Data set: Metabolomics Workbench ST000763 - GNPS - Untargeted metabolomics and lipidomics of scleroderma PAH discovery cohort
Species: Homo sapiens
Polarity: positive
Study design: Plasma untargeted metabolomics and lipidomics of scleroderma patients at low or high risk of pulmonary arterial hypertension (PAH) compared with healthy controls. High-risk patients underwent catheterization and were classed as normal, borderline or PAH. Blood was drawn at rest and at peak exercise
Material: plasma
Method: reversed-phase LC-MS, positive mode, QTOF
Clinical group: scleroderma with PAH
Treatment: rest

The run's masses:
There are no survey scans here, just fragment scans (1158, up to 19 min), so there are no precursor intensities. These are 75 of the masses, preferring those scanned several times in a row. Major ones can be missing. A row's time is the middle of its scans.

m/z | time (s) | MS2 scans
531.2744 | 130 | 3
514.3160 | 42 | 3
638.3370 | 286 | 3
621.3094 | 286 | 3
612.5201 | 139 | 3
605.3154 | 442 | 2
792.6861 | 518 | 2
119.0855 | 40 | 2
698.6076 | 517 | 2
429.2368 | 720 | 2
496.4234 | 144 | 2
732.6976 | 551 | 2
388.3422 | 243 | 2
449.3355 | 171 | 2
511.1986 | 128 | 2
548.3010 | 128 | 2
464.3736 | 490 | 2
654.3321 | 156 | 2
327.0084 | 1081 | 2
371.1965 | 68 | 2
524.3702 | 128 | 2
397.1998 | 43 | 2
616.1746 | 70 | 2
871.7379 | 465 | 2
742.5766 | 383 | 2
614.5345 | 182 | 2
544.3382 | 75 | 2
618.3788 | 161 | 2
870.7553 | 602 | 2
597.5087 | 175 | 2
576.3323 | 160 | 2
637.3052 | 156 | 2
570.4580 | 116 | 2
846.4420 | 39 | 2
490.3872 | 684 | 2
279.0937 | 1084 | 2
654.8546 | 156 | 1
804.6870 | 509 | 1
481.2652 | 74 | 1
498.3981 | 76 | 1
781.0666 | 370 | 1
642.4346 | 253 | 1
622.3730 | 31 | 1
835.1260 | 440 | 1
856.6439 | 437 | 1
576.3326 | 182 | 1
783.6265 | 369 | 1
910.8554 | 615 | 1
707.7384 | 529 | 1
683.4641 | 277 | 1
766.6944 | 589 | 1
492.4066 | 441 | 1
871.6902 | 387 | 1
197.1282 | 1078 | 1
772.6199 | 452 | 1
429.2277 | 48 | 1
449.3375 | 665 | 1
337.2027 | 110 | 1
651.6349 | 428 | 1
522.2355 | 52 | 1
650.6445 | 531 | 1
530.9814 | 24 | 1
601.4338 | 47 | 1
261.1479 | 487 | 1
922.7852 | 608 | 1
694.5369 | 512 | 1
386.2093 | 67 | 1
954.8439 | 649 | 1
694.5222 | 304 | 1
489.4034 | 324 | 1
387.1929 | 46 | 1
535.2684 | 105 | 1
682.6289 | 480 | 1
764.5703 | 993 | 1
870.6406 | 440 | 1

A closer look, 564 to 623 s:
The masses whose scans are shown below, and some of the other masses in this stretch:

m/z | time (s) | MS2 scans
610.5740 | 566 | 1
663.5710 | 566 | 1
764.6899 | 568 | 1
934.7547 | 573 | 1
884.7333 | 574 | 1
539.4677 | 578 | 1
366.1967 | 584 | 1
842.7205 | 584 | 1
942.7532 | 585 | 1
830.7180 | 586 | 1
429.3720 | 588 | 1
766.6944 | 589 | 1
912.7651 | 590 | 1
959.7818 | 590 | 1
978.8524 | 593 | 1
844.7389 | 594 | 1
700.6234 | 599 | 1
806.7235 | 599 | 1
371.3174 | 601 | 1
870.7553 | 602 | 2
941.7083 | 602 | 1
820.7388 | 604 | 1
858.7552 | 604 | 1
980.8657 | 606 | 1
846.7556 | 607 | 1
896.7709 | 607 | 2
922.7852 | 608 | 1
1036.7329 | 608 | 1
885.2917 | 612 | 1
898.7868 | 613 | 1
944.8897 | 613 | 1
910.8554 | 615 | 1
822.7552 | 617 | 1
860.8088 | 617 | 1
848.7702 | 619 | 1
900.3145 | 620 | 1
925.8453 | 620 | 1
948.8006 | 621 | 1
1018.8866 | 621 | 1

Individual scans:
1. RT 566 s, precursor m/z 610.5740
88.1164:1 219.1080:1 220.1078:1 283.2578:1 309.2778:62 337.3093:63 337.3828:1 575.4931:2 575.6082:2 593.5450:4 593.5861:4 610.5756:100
Ion formula probably C38H76NO4+. (p = 0.66).
Peak assignments:
  309.2778: C20H37O2+
  337.3093: C22H41O2+
  610.5756: C38H76NO4+ (precursor)

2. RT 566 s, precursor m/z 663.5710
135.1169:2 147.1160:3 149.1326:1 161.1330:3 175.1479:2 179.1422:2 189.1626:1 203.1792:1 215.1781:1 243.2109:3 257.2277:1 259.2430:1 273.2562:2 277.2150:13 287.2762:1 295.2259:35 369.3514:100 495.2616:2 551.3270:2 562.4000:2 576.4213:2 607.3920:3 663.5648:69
Candidate ion formulas, none certain: C45H75O3+ 0.63. Top candidate: [M+H]+ of C45H74O3. Assuming C45H75O3+: assigned ions: 369.3514 C27H45+, 295.2259 C18H31O3+, 277.2150 C18H29O2+.

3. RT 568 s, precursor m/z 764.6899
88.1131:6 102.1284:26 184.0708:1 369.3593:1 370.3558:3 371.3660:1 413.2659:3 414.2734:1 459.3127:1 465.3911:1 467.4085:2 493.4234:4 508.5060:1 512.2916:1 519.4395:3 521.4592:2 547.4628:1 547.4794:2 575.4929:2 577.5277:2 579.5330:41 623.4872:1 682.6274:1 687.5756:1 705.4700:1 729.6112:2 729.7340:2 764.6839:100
Fragments with one fitting formula: 102.1284 C6H16N+, 88.1131 C5H14N+.

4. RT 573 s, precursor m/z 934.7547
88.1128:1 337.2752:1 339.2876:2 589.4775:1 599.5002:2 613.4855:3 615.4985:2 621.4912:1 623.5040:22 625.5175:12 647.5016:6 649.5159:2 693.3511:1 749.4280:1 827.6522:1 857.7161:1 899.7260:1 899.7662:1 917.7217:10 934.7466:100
Likely formula C59H96O7 ([M+NH4]+, ion C59H100NO7+). (p = 0.89). Likely class: Glycerolipids.
Peak assignments:
  337.2752: C21H37O3+
  339.2876: C21H39O3+
  599.5002: C39H67O4+
  613.4855: C39H65O5+
  615.4985: C39H67O5+
  621.4912: C41H65O4+
  623.5040: C41H67O4+
  625.5175: C41H69O4+
  647.5016: C43H67O4+
  649.5159: C43H69O4+
  917.7217: C59H97O7+ (NH3 lost)
  934.7466: C59H100NO7+ (precursor)

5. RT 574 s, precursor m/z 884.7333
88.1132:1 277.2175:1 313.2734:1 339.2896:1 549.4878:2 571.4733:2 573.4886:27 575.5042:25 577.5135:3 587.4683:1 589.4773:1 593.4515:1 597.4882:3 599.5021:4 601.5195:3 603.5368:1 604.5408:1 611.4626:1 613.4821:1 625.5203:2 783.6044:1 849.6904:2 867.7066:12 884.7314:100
Ion formula probably C55H98NO7+.
Peak assignments:
  549.4878: C35H65O4+
  571.4733: C37H63O4+
  573.4886: C37H65O4+
  575.5042: C37H67O4+
  597.4882: C39H65O4+
  599.5021: C39H67O4+
  601.5195: C39H69O4+
  613.4821: C39H65O5+
  625.5203: C41H69O4+
  867.7066: C55H95O7+ (NH3 lost)
  884.7314: C55H98NO7+ (precursor)

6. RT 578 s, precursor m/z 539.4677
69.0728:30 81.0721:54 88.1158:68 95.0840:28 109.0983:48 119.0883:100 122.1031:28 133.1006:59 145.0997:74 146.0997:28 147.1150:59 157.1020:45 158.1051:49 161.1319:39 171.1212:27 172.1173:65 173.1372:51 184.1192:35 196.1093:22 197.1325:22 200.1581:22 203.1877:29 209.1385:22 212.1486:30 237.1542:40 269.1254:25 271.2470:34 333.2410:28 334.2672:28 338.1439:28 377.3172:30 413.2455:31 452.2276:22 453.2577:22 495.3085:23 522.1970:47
Fragments with one fitting formula: 161.1319 C12H17+, 157.1020 C12H13+, 133.1006 C10H13+.

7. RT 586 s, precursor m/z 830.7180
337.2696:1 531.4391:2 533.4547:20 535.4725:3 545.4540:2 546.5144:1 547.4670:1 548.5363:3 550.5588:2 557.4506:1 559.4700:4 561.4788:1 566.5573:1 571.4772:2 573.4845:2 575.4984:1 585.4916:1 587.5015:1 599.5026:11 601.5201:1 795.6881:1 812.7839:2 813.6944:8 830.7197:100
Likely formula C52H92O6 ([M+NH4]+, ion C52H96NO6+). (p = 0.95). Likely class: Glycerolipids.
Peak assignments:
  531.4391: C34H59O4+
  533.4547: C34H61O4+
  535.4725: C34H63O4+
  545.4540: C35H61O4+
  550.5588: C36H72NO2+
  559.4700: C36H63O4+
  573.4845: C37H65O4+
  585.4916: C38H65O4+
  587.5015: C38H67O4+
  599.5026: C39H67O4+
  813.6944: C52H93O6+ (NH3 lost)
  830.7197: C52H96NO6+ (precursor)

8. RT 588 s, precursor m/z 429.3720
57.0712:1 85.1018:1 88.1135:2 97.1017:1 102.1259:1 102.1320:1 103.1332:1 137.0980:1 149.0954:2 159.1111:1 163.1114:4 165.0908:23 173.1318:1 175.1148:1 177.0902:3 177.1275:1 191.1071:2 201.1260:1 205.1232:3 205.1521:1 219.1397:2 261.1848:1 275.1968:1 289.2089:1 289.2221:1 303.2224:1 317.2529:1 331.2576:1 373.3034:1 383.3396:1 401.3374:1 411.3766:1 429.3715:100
Composition C29H49O2+; not identified further. (p = 0.98). Likely class: Prenol lipids.
Chance of each structure for C29H48O2 [M+H]+:
  Cc1c(C)c2c(c(C)c1O)CCC(C)(C=CCC(C)CCCC(C)CCCC(C)C)O2: 0.26
  not listed: 0.74
Peak assignments:
  149.0954: C10H13O+
  163.1114: C11H15O+
  165.0908: C10H13O2+
  177.0902: C11H13O2+
  177.1275: C12H17O+
  191.1071: C12H15O2+
  205.1232: C13H17O2+
  261.1848: C17H25O2+
  429.3715: C29H49O2+ (precursor)

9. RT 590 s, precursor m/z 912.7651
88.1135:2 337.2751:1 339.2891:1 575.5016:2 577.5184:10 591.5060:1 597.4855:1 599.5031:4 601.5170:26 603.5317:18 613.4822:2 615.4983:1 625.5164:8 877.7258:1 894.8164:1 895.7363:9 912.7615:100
Ion formula probably C57H102NO7+.
Peak assignments:
  339.2891: C21H39O3+
  575.5016: C37H67O4+
  577.5184: C37H69O4+
  597.4855: C39H65O4+
  599.5031: C39H67O4+
  601.5170: C39H69O4+
  603.5317: C39H71O4+
  613.4822: C39H65O5+
  615.4983: C39H67O5+
  625.5164: C41H69O4+
  877.7258: C57H97O6+ (H2O + NH3 lost)
  895.7363: C57H99O7+ (NH3 lost)
  912.7615: C57H102NO7+ (precursor)

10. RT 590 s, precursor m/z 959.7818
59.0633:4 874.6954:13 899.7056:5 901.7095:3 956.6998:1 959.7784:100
Ion formula probably C61H103N2O6+. Another ion of the same compound would help confirm this. (p = 0.62).
Peak assignments:
  874.6954: C56H92NO6+ (C5H11N lost)
  899.7056: C58H93NO6+•
  901.7095: C57H93N2O6+ (C4H10 lost)
  959.7784: C61H103N2O6+ (precursor)

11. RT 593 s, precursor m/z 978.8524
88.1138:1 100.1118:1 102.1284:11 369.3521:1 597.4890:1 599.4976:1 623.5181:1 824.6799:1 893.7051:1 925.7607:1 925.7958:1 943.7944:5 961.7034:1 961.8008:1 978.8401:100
Composition C63H112NO6+; not identified further. (p = 0.93). Likely class: Glycerolipids. A better scan would help confirm this.
Peak assignments:
  369.3521: C27H45+
  597.4890: C39H65O4+
  824.6799: C52H90NO6+
  925.7958: C63H105O4+ (2 H2O + NH3 lost)
  978.8401: C63H112NO6+ (precursor)

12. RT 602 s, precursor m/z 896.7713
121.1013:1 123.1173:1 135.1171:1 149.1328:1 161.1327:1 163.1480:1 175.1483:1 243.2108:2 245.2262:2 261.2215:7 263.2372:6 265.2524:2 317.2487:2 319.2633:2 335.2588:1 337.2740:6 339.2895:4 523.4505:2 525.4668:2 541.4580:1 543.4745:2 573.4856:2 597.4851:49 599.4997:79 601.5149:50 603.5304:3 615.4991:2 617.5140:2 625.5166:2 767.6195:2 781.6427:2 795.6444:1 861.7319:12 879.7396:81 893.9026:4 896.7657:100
Level 3: TG 54:6 | C57H98O6 | [M+NH4]+. Only the total of carbons and double bonds is known.
Peak assignments:
  261.2215: C18H29O+
  263.2372: C18H31O+
  337.2740: C21H37O3+
  339.2895: C21H39O3+
  597.4851: C39H65O4+
  599.4997: C39H67O4+
  861.7319: C57H97O5+ (H2O + NH3 lost)
  879.7396: C57H99O6+ (NH3 lost)
  896.7657: C57H102NO6+ (precursor)

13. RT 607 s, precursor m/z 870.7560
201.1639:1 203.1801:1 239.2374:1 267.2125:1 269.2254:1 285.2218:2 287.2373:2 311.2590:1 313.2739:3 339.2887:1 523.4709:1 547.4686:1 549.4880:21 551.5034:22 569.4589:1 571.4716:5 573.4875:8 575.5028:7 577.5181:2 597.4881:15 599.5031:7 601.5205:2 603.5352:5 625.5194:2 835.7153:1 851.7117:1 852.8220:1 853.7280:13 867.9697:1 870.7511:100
[M+NH4]+ of TG 52:5, C55H96O6 (rule-based lipid annotation).
Peak assignments:
  203.1801: C15H23+
  267.2125: C20H27+
  269.2254: C20H29+
  285.2218: C20H29O+
  287.2373: C20H31O+
  311.2590: C19H35O3+
  313.2739: C19H37O3+
  523.4709: C33H63O4+
  549.4880: C35H65O4+
  551.5034: C35H67O4+
  571.4716: C37H63O4+
  573.4875: C37H65O4+
  575.5028: C37H67O4+
  577.5181: C37H69O4+
  597.4881: C39H65O4+
  599.5031: C39H67O4+
  601.5205: C39H69O4+
  603.5352: C39H71O4+
  625.5194: C41H69O4+
  835.7153: C55H95O5+ (H2O + NH3 lost)
  853.7280: C55H97O6+ (NH3 lost)
  870.7511: C55H100NO6+ (precursor)

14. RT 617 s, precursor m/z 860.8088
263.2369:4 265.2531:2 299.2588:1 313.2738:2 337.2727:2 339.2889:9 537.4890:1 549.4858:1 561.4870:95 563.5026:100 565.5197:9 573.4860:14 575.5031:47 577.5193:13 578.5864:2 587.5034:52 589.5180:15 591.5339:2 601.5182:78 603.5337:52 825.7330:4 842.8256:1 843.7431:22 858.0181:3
Ion formula probably C55H106NO5+.
Peak assignments:
  339.2889: C21H39O3+
  561.4870: C36H65O4+
  563.5026: C36H67O4+
  565.5197: C36H69O4+
  575.5031: C37H67O4+
  577.5193: C37H69O4+
  589.5180: C38H69O4+
  603.5337: C39H71O4+

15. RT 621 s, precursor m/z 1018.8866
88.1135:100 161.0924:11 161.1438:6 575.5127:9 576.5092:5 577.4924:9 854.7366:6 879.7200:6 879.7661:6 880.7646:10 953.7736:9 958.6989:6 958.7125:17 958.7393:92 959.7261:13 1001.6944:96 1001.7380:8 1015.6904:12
Ion formula probably C66H116NO6+. A better scan would help confirm this.

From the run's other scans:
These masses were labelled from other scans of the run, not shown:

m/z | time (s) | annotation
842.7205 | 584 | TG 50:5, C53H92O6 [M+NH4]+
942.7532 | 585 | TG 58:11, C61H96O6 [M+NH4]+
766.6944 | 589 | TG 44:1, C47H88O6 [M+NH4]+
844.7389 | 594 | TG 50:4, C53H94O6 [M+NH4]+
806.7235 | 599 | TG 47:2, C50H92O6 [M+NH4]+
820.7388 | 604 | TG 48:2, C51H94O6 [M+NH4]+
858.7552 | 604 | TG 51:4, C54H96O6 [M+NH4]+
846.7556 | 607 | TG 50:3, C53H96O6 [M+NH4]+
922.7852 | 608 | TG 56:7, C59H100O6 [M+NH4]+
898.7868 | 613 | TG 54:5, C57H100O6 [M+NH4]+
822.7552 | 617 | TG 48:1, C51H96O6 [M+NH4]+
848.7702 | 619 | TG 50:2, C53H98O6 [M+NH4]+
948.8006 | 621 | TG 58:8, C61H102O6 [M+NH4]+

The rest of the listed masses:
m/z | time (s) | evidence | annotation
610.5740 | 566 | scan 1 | tentatively C38H76NO4+
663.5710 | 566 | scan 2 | unknown
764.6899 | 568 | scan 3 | unknown
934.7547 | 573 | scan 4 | probably C59H96O7 [M+NH4]+
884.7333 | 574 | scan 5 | tentatively C55H98NO7+
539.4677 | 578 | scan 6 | unknown
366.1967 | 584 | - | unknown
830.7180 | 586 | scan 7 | probably C52H92O6 [M+NH4]+
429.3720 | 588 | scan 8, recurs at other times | C29H49O2+ (perhaps background, or a peak's tail)
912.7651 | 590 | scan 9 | tentatively C57H102NO7+
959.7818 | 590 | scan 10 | tentatively C61H103N2O6+
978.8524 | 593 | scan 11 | probably C63H112NO6+
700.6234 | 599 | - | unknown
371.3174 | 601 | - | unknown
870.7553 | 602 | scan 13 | TG 52:5, C55H96O6 [M+NH4]+
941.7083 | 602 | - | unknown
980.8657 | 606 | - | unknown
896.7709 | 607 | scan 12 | TG 54:6, C57H98O6 [M+NH4]+
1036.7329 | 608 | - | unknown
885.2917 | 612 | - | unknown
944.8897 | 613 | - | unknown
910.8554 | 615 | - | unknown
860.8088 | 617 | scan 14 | tentatively C55H106NO5+
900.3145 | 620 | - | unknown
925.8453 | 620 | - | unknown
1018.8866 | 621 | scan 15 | tentatively C66H116NO6+